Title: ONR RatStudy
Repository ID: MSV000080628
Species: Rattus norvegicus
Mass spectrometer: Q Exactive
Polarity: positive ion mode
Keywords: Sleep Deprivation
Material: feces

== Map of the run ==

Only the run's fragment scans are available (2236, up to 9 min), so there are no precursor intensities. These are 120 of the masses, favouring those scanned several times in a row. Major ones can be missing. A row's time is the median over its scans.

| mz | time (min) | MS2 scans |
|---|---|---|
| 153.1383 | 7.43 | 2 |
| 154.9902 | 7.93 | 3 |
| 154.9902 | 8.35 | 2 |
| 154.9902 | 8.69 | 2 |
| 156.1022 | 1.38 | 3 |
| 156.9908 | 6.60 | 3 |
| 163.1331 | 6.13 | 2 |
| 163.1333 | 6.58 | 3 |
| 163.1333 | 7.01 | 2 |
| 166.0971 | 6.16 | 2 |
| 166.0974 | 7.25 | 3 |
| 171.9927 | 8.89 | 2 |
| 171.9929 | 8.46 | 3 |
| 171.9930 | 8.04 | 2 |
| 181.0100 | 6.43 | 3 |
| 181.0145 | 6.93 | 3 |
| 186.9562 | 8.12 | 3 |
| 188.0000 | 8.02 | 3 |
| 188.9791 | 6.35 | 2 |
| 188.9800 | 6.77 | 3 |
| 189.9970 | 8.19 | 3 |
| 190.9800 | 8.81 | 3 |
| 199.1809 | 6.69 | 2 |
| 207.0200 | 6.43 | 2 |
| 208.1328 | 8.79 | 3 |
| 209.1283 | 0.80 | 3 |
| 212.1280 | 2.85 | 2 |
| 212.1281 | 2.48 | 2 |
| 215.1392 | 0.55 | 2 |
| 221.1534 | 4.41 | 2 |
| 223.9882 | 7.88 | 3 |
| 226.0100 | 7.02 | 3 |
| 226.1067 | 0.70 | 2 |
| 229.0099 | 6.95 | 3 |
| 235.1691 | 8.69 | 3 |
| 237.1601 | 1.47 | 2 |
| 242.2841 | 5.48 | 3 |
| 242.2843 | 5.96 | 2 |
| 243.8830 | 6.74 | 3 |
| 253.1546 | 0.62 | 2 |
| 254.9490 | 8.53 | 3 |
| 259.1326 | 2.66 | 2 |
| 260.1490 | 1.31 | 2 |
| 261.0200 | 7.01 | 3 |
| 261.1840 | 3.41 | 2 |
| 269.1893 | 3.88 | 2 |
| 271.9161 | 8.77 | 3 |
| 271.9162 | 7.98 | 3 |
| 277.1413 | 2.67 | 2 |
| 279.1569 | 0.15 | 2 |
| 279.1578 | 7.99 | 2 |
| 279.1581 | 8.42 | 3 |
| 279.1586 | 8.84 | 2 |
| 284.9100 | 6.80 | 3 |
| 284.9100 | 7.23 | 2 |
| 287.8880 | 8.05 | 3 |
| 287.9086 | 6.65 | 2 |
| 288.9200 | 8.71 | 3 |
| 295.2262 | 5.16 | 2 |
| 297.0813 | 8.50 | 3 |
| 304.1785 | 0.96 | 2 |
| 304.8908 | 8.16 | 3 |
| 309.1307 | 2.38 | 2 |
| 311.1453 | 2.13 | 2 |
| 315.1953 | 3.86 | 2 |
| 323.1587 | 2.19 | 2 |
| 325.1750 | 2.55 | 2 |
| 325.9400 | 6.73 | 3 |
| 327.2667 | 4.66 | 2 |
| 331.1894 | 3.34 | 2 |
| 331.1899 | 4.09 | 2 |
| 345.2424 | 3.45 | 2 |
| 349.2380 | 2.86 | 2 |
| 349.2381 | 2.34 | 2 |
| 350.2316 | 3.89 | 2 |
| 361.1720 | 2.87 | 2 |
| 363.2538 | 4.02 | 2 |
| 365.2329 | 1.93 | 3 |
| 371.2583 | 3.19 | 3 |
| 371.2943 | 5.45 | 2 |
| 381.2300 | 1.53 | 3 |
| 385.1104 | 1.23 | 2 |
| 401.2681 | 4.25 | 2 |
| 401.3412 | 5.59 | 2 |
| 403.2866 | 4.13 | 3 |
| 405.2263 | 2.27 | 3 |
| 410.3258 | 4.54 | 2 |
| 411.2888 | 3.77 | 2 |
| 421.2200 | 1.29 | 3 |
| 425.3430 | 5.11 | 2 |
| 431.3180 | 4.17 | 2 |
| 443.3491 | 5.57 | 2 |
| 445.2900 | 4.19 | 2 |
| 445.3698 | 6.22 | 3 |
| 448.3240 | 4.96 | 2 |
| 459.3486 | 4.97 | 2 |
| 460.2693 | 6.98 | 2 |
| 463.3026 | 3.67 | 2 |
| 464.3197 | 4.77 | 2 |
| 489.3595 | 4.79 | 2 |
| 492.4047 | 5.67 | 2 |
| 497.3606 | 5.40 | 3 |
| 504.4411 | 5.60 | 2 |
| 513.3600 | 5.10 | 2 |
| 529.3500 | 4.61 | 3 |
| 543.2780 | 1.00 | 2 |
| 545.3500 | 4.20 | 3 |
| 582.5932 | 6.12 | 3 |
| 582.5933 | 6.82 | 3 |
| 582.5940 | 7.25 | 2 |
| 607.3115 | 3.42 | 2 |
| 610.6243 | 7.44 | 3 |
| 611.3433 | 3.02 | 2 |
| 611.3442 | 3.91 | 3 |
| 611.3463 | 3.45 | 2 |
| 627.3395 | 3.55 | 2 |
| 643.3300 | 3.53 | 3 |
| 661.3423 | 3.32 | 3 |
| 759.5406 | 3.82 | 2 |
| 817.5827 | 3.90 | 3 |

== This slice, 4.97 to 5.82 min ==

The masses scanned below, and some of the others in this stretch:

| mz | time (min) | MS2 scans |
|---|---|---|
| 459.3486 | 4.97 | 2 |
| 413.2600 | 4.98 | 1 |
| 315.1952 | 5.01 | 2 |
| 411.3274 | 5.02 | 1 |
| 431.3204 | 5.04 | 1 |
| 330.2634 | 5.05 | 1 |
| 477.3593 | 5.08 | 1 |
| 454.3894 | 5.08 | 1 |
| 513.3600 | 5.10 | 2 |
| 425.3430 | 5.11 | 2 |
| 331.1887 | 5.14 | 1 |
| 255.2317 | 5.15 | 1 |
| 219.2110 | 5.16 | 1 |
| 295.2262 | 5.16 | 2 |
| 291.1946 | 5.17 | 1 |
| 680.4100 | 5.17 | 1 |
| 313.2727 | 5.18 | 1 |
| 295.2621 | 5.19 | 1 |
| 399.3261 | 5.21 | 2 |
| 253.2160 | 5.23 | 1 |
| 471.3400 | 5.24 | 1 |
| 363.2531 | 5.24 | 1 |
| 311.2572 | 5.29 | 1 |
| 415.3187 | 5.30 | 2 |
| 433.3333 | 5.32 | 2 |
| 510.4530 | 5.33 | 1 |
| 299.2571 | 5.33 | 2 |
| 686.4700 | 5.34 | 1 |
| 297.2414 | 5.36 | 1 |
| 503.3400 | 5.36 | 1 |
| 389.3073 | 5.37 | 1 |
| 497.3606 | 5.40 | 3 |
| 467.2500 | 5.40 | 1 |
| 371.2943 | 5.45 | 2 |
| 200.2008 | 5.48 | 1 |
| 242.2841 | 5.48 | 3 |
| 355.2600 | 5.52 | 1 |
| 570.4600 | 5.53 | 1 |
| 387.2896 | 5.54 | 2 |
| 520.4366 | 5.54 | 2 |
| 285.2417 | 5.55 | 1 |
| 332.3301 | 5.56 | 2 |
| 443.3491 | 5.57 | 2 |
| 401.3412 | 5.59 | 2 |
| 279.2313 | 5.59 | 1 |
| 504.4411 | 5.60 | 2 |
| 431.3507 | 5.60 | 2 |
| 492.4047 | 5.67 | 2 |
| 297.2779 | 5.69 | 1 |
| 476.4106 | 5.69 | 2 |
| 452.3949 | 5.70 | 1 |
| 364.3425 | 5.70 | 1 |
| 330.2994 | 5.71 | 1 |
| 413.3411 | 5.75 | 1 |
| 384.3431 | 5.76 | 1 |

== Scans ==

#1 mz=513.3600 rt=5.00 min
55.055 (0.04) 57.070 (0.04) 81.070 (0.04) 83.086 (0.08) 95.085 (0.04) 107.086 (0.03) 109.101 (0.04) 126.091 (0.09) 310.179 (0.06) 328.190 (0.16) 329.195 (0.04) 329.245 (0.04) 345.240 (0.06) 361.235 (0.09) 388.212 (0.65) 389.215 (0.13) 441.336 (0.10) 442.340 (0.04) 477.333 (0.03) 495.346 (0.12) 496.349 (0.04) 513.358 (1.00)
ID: Ion formula probably C32H49O5+. A better scan would help confirm this.

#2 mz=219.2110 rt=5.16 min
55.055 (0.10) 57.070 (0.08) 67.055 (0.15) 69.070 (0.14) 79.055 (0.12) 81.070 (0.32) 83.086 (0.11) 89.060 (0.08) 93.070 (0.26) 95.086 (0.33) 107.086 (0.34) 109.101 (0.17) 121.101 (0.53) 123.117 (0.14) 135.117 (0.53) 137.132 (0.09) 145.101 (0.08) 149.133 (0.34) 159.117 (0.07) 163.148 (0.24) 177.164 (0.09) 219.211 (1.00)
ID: Composition C16H27+; not identified further. Estimated probability 1.00.
Peak assignments: 219.211 C16H27+ precursor | 177.164 C13H21+ (loss of C3H6) | 163.148 C12H19+ (loss of C4H8) | 149.133 C11H17+ (loss of C5H10) | 137.132 C10H17+ (loss of C6H10) | 135.117 C10H15+ (loss of C6H12) | 123.117 C9H15+ (loss of C7H12) | 109.101 C8H13+ | 107.086 C8H11+ | 95.086 C7H11+ | 93.070 C7H9+ | 83.086 C6H11+ | 81.070 C6H9+ | 79.055 C6H7+ | 69.070 C5H9+ | 67.055 C5H7+ | 57.070 C4H9+ | 55.055 C4H7+

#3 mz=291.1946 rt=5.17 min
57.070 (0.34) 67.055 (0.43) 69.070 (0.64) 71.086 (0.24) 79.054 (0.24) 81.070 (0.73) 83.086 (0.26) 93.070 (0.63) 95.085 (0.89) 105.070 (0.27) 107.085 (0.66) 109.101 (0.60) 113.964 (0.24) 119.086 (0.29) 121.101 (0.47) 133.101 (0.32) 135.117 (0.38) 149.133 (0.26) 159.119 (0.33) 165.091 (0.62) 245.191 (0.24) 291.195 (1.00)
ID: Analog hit: FA 18:4 | [M+H]+ | delta +13.9793 | +O -H2. 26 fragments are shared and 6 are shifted. Ion C18H27O3+, neutral C18H26O3. Reads as CH2 oxidized to a carbonyl. The formula is firmer than the structure.
Peak assignments: 291.195 C18H27O3+ precursor | 165.091 C10H13O2+ | 149.133 C11H17+ | 135.117 C10H15+ | 133.101 C10H13+ | 119.086 C9H11+ | 109.101 C8H13+ | 107.085 C8H11+ | 105.070 C8H9+ | 95.085 C7H11+ | 93.070 C7H9+ | 83.086 C6H11+ | 81.070 C6H9+ | 79.054 C6H7+ | 71.086 C5H11+ | 69.070 C5H9+ | 67.055 C5H7+ | 57.070 C4H9+

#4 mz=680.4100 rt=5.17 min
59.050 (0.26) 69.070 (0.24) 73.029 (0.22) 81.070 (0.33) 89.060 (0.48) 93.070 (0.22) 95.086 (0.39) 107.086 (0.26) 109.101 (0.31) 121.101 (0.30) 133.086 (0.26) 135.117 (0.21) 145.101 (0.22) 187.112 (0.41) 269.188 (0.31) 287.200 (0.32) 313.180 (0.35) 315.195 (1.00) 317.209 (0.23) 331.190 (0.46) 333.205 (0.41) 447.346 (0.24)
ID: Fragments with one fitting formula: 145.101 C11H13+, 135.117 C10H15+, 109.101 C8H13+, 107.086 C8H11+, 95.086 C7H11+, 93.070 C7H9+, 89.060 C4H9O2+, 81.070 C6H9+, 73.029 C3H5O2+, 69.070 C5H9+, 59.050 C3H7O+. Possible markers: 89.060 (polyethylene glycol unit). Formula: undetermined. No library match.

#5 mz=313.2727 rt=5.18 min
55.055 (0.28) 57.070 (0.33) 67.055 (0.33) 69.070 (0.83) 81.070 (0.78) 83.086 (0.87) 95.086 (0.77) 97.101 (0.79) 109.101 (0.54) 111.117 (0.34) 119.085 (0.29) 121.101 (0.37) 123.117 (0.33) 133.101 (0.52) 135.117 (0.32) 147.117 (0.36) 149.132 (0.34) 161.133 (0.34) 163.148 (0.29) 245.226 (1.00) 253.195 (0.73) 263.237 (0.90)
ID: Composition C19H37O3+; not identified further. Estimated probability 1.00.
Peak assignments: 263.237 C18H31O+ | 245.226 C18H29+ | 163.148 C12H19+ | 161.133 C12H17+ | 149.132 C11H17+ | 147.117 C11H15+ | 135.117 C10H15+ | 133.101 C10H13+ | 123.117 C9H15+ | 119.085 C9H11+ | 111.117 C8H15+ | 109.101 C8H13+ | 97.101 C7H13+ | 95.086 C7H11+ | 83.086 C6H11+ | 81.070 C6H9+ | 69.070 C5H9+ | 67.055 C5H7+ | 57.070 C4H9+ | 55.055 C4H7+

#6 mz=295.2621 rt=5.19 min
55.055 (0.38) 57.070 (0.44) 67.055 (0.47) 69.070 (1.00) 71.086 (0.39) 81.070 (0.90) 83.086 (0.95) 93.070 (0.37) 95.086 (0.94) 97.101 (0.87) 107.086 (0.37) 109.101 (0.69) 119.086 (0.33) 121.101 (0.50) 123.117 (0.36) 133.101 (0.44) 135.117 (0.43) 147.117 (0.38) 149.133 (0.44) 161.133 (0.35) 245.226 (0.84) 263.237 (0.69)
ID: Composition C19H35O2+; not identified further. Estimated probability 1.00. Likely class: Fatty Acyls.
Peak assignments: 263.237 C18H31O+ (loss of CH4O) | 245.226 C18H29+ | 161.133 C12H17+ | 149.133 C11H17+ | 147.117 C11H15+ | 135.117 C10H15+ | 133.101 C10H13+ | 123.117 C9H15+ | 119.086 C9H11+ | 109.101 C8H13+ | 107.086 C8H11+ | 97.101 C7H13+ | 95.086 C7H11+ | 93.070 C7H9+ | 83.086 C6H11+ | 81.070 C6H9+ | 71.086 C5H11+ | 69.070 C5H9+ | 67.055 C5H7+ | 57.070 C4H9+ | 55.055 C4H7+

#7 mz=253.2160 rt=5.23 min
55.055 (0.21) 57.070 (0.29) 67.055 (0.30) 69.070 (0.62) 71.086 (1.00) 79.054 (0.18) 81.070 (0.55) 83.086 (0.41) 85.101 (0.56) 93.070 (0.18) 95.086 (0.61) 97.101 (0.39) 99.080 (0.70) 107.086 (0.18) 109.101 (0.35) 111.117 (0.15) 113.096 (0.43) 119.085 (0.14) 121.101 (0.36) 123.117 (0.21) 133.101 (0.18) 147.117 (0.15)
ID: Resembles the [M+H]+ spectrum of FA 18:1 (m/z 283.2632); the precursor differs by -C2H6. 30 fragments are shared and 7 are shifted. Ion C16H29O2+, neutral C16H28O2. The scaffold is a hypothesis.
Peak assignments: 133.101 C10H13+ | 123.117 C9H15+ | 119.085 C9H11+ | 113.096 C7H13O+ | 111.117 C8H15+ | 109.101 C8H13+ | 107.086 C8H11+ | 99.080 C6H11O+ | 97.101 C7H13+ | 95.086 C7H11+ | 93.070 C7H9+ | 85.101 C6H13+ | 83.086 C6H11+ | 81.070 C6H9+ | 79.054 C6H7+ | 71.086 C5H11+ | 69.070 C5H9+ | 67.055 C5H7+ | 57.070 C4H9+ | 55.055 C4H7+

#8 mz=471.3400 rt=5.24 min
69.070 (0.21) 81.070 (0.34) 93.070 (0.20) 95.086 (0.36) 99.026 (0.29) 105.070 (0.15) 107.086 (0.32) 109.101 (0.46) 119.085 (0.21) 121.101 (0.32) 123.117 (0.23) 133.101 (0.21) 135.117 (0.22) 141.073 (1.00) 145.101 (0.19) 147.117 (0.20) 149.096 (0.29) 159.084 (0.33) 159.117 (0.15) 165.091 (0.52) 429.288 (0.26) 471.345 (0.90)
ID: Fragments with one fitting formula: 159.117 C12H15+, 149.096 C10H13O+, 147.117 C11H15+, 145.101 C11H13+, 135.117 C10H15+, 133.101 C10H13+, 123.117 C9H15+, 119.085 C9H11+, 109.101 C8H13+, 107.086 C8H11+, 105.070 C8H9+, 95.086 C7H11+, 93.070 C7H9+, 81.070 C6H9+, 69.070 C5H9+. Formula: undetermined. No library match.

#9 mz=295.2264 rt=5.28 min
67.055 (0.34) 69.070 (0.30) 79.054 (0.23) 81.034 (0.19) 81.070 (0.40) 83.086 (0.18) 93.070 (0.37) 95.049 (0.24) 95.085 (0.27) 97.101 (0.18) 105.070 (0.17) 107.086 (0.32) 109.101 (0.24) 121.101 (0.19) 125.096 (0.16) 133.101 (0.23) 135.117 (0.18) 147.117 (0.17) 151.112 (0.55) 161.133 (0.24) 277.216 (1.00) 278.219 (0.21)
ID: Likely formula C18H30O3 ([M+H]+, ion C18H31O3+). Estimated probability 0.99. Likely class: Fatty Acyls.
Peak assignments: 277.216 C18H29O2+ (loss of H2O) | 161.133 C12H17+ | 151.112 C10H15O+ | 147.117 C11H15+ | 135.117 C10H15+ | 133.101 C10H13+ | 125.096 C8H13O+ | 109.101 C8H13+ | 107.086 C8H11+ | 105.070 C8H9+ | 97.101 C7H13+ | 95.085 C7H11+ | 95.049 C6H7O+ | 93.070 C7H9+ | 83.086 C6H11+ | 81.070 C6H9+ | 81.034 C5H5O+ | 79.054 C6H7+ | 69.070 C5H9+ | 67.055 C5H7+

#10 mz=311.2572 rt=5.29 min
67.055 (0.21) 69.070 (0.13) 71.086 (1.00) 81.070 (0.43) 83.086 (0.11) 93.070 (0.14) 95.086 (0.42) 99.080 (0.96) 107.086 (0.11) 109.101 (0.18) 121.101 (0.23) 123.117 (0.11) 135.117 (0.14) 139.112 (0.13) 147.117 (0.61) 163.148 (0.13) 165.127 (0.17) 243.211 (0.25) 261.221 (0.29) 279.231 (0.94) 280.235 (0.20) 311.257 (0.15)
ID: Tentatively the lipid FA 18:2;O methyl ester (C19H34O3, [M+H]+). Estimated probability 0.65.
Peak assignments: 311.257 C19H35O3+ precursor | 279.231 C18H31O2+ (loss of CH4O) | 261.221 C18H29O+ | 243.211 C18H27+ | 165.127 C11H17O+ | 163.148 C12H19+ | 147.117 C11H15+ | 139.112 C9H15O+ | 135.117 C10H15+ | 123.117 C9H15+ | 109.101 C8H13+ | 107.086 C8H11+ | 99.080 C6H11O+ | 95.086 C7H11+ | 93.070 C7H9+ | 83.086 C6H11+ | 81.070 C6H9+ | 71.086 C5H11+ | 69.070 C5H9+ | 67.055 C5H7+

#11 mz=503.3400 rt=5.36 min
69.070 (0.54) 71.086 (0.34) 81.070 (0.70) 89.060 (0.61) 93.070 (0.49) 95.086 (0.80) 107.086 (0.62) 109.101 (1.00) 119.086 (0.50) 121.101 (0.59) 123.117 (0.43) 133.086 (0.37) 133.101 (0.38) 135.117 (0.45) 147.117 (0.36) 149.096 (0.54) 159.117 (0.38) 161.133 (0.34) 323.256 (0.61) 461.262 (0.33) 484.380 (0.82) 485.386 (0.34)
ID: Fragments with one fitting formula: 161.133 C12H17+, 159.117 C12H15+, 147.117 C11H15+, 135.117 C10H15+, 133.101 C10H13+, 123.117 C9H15+, 119.086 C9H11+, 109.101 C8H13+, 107.086 C8H11+, 95.086 C7H11+, 93.070 C7H9+, 89.060 C4H9O2+, 81.070 C6H9+, 71.086 C5H11+, 69.070 C5H9+. Possible markers: 89.060 (polyethylene glycol unit). Formula: undetermined. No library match.

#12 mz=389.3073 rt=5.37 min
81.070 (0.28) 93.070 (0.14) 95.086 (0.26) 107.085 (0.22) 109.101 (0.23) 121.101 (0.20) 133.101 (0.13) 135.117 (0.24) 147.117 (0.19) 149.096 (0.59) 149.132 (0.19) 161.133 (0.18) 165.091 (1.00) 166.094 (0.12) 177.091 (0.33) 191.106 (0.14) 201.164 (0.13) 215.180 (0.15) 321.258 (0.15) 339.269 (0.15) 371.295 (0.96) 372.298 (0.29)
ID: Ion formula probably C25H41O3+. A better scan would help confirm this. Estimated probability 0.86.
Peak assignments: 371.295 C25H39O2+ (loss of H2O) | 339.269 C24H35O+ | 321.258 C24H33+ | 215.180 C16H23+ | 201.164 C15H21+ | 191.106 C12H15O2+ | 177.091 C11H13O2+ | 165.091 C10H13O2+ | 161.133 C12H17+ | 149.132 C11H17+ | 149.096 C10H13O+ | 147.117 C11H15+ | 135.117 C10H15+ | 133.101 C10H13+ | 109.101 C8H13+ | 107.085 C8H11+ | 95.086 C7H11+ | 93.070 C7H9+ | 81.070 C6H9+

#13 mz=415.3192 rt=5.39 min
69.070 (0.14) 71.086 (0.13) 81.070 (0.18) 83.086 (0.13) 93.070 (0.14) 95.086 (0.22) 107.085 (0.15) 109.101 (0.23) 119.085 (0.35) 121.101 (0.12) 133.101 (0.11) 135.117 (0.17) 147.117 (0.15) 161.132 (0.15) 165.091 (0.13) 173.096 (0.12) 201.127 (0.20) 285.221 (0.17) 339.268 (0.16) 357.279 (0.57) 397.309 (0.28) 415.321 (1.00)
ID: Precursor loses H2O to 397.309. Fragments with one fitting formula: 161.132 C12H17+, 147.117 C11H15+, 135.117 C10H15+, 133.101 C10H13+, 119.085 C9H11+, 109.101 C8H13+, 107.085 C8H11+, 95.086 C7H11+, 93.070 C7H9+, 83.086 C6H11+, 81.070 C6H9+, 71.086 C5H11+, 69.070 C5H9+. Formula: undetermined. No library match.

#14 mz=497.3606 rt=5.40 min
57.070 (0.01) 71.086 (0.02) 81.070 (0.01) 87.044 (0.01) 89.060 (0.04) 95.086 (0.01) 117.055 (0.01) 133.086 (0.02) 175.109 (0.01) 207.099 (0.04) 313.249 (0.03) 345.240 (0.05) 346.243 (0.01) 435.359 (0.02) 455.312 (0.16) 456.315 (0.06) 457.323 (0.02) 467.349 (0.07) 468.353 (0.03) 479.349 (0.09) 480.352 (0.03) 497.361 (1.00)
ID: Ion formula probably C30H50NaO4+. A better scan would help confirm this. Estimated probability 0.71.
Ranked candidates for C30H50O4 [M+Na]+: CC(C)=CCCC(C)=CC(O)CC(C)=CCCC1(C)C(CCCO)C(=C(C)C=O)CCC1(C)O 12% | Isoiridogermanal, CC(C)=CCCC(C)=CCC(O)C(C)=CCCC1(C)C(CCCO)C(=C(C)C=O)CCC1(C)O 6% | other 82%
Peak assignments: 497.361 C30H50NaO4+ precursor | 479.349 C30H48NaO3+ (loss of H2O) | 467.349 C29H48NaO3+ (loss of CH2O) | 455.312 C27H44NaO4+ (loss of C3H6) | 435.359 C29H48NaO+ (loss of CH2O3) | 345.240 C20H34NaO3+ | 313.249 C20H34NaO+ | 207.099 C10H16NaO3+ | 175.109 C10H16NaO+ | 117.055 C5H9O3+ | 95.086 C7H11+ | 87.044 C4H7O2+ | 81.070 C6H9+ | 71.086 C5H11+ | 57.070 C4H9+

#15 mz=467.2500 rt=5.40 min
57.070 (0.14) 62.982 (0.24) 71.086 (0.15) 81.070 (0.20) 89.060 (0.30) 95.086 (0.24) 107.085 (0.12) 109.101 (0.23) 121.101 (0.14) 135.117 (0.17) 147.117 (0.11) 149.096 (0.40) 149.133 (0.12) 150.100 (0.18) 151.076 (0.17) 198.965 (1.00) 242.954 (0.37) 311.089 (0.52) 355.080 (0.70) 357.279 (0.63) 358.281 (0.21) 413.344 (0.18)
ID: Fragments with one fitting formula: 149.133 C11H17+, 147.117 C11H15+, 135.117 C10H15+, 109.101 C8H13+, 107.085 C8H11+, 95.086 C7H11+, 89.060 C4H9O2+, 81.070 C6H9+, 71.086 C5H11+, 57.070 C4H9+. Possible markers: 89.060 (polyethylene glycol unit). Formula: undetermined. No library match.

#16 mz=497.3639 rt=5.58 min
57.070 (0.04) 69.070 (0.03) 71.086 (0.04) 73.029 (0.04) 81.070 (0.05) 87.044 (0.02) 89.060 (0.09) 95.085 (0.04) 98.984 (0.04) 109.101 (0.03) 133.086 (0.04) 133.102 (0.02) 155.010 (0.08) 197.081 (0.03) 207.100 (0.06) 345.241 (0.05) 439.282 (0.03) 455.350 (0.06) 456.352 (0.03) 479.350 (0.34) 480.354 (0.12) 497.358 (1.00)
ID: Fragments with one fitting formula: 133.102 C10H13+, 109.101 C8H13+, 95.085 C7H11+, 89.060 C4H9O2+, 87.044 C4H7O2+, 81.070 C6H9+, 73.029 C3H5O2+, 71.086 C5H11+, 69.070 C5H9+, 57.070 C4H9+. Possible markers: 89.060 (polyethylene glycol unit). Formula: undetermined. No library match.

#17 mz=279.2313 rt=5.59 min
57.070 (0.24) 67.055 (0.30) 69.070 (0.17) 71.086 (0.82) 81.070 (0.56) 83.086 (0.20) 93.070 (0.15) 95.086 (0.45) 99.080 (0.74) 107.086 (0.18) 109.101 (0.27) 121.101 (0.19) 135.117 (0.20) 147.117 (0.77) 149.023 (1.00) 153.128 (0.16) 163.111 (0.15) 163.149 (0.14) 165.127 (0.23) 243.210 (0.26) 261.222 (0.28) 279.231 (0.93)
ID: Composition C18H31O2+; not identified further. Estimated probability 1.00. Likely class: Fatty Acyls.
Peak assignments: 279.231 C18H31O2+ precursor | 261.222 C18H29O+ (loss of H2O) | 243.210 C18H27+ (loss of 2 H2O) | 165.127 C11H17O+ | 163.149 C12H19+ | 163.111 C11H15O+ | 153.128 C10H17O+ | 147.117 C11H15+ | 135.117 C10H15+ | 109.101 C8H13+ | 107.086 C8H11+ | 99.080 C6H11O+ | 95.086 C7H11+ | 93.070 C7H9+ | 83.086 C6H11+ | 81.070 C6H9+ | 71.086 C5H11+ | 69.070 C5H9+ | 67.055 C5H7+ | 57.070 C4H9+

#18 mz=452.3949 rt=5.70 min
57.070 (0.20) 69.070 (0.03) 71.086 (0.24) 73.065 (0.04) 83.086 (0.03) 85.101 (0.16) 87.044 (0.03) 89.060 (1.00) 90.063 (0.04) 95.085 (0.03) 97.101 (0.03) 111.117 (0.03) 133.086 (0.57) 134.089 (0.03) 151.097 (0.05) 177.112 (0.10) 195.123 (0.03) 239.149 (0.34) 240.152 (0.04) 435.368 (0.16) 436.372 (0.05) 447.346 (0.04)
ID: [M+NH4]+ of C24H50O6; a weak lead is CCCCCCCCCCCCCCOCCOCCOCCOCCOCCO or something close to it. Estimated probability 0.55. Likely class: Organooxygen compounds.
Peak assignments: 435.368 C24H51O6+ (loss of NH3) | 239.149 C10H23O6+ | 151.097 C6H15O4+ | 85.101 C6H13+ | 71.086 C5H11+ | 57.070 C4H9+

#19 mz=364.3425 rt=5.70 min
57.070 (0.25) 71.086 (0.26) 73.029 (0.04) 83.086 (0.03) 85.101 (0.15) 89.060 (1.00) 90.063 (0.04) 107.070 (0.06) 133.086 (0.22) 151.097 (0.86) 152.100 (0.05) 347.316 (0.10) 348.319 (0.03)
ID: [M+NH4]+ of C20H42O4; a weak lead is 2-[2-(2-tetradecoxyethoxy)ethoxy]ethanol, CCCCCCCCCCCCCCOCCOCCOCCO or something close to it. Estimated probability 0.59. Likely class: Organooxygen compounds.
Peak assignments: 347.316 C20H43O4+ (loss of NH3) | 151.097 C6H15O4+ | 107.070 C4H11O3+ | 85.101 C6H13+ | 73.029 C3H5O2+ | 71.086 C5H11+ | 57.070 C4H9+

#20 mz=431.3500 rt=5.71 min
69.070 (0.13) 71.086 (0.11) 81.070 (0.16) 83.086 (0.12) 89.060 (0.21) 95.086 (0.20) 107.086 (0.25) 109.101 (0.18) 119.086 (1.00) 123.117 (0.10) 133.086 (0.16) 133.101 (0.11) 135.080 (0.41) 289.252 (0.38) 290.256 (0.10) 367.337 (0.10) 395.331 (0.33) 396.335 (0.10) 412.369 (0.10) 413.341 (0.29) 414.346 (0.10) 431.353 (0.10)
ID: Likely formula C28H46O3 ([M+H]+, ion C28H47O3+). Estimated probability 0.73.
Peak assignments: 431.353 C28H47O3+ precursor | 413.341 C28H45O2+ (loss of H2O) | 395.331 C28H43O+ (loss of 2 H2O) | 367.337 C27H43+ (loss of CH2O2 + H2O) | 289.252 C20H33O+ | 135.080 C9H11O+ | 133.101 C10H13+ | 123.117 C9H15+ | 119.086 C9H11+ | 109.101 C8H13+ | 107.086 C8H11+ | 95.086 C7H11+ | 83.086 C6H11+ | 81.070 C6H9+ | 71.086 C5H11+ | 69.070 C5H9+

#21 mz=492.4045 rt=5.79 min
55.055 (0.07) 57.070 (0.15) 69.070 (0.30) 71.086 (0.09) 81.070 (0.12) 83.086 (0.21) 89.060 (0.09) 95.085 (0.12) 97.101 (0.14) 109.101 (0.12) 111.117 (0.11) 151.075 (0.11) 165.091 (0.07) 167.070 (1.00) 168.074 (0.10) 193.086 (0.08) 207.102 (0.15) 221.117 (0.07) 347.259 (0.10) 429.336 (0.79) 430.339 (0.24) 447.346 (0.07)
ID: Likely formula C30H50O4 ([M+NH4]+, ion C30H54NO4+). Estimated probability 0.74.
Peak assignments: 447.346 C28H47O4+ (loss of C2H7N) | 429.336 C28H45O3+ | 347.259 C22H35O3+ | 221.117 C13H17O3+ | 207.102 C12H15O3+ | 193.086 C11H13O3+ | 167.070 C9H11O3+ | 165.091 C10H13O2+ | 151.075 C9H11O2+ | 111.117 C8H15+ | 109.101 C8H13+ | 97.101 C7H13+ | 95.085 C7H11+ | 83.086 C6H11+ | 81.070 C6H9+ | 71.086 C5H11+ | 69.070 C5H9+ | 57.070 C4H9+ | 55.055 C4H7+

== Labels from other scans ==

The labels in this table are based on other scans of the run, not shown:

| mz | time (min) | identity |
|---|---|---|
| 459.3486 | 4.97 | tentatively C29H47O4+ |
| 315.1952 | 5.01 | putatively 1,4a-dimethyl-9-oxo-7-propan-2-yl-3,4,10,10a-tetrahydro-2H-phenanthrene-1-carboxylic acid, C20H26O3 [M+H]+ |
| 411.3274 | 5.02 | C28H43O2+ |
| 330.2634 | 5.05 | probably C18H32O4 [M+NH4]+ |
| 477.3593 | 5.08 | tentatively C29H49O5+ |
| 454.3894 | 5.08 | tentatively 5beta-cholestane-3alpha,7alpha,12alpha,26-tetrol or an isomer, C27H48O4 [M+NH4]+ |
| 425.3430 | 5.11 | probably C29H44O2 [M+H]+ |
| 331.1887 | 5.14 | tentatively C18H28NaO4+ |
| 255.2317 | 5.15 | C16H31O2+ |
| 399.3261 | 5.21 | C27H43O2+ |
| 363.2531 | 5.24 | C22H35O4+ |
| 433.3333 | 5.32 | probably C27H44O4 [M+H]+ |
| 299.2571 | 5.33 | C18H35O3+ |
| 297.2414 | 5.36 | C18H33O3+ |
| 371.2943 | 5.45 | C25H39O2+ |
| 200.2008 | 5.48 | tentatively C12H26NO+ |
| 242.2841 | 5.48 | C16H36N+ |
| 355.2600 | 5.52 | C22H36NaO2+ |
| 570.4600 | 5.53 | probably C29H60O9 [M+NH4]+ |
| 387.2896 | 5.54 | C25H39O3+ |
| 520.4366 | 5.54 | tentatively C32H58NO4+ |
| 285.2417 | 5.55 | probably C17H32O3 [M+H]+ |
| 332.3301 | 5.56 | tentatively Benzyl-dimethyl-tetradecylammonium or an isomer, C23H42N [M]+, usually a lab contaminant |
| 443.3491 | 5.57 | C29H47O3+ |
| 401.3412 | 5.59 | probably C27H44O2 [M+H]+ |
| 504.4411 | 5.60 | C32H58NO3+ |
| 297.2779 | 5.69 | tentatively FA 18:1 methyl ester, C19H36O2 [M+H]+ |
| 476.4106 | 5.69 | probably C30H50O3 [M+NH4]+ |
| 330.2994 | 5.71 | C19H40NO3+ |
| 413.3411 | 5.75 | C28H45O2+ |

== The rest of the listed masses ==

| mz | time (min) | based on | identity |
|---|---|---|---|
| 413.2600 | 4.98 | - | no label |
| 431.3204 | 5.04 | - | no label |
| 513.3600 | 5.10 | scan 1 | tentatively C32H49O5+ |
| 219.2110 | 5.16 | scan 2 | C16H27+ |
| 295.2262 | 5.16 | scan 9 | probably C18H30O3 [M+H]+ |
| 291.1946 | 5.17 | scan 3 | probably C18H26O3 [M+H]+ |
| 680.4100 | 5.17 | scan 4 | no label |
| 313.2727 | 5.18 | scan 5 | C19H37O3+ |
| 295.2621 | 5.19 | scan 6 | C19H35O2+ |
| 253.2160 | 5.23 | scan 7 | probably C16H28O2 [M+H]+ |
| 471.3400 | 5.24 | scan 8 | no label |
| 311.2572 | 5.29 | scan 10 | tentatively FA 18:2;O methyl ester, C19H34O3 [M+H]+ |
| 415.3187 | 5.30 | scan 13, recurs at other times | no label (perhaps background, or a peak's tail) |
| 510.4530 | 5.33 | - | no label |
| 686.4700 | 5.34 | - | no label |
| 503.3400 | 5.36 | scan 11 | no label |
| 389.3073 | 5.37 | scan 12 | tentatively C25H41O3+ |
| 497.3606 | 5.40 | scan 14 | tentatively C30H50NaO4+ |
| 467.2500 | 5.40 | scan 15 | no label |
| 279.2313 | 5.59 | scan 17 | C18H31O2+ |
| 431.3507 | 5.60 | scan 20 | probably C28H46O3 [M+H]+ |
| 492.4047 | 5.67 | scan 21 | probably C30H50O4 [M+NH4]+ |
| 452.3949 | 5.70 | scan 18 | tentatively CCCCCCCCCCCCCCOCCOCCOCCOCCOCCO or an isomer, C24H50O6 [M+NH4]+, usually a lab contaminant |
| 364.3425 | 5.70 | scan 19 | tentatively 2-[2-(2-tetradecoxyethoxy)ethoxy]ethanol or an isomer, C20H42O4 [M+NH4]+, usually a lab contaminant |
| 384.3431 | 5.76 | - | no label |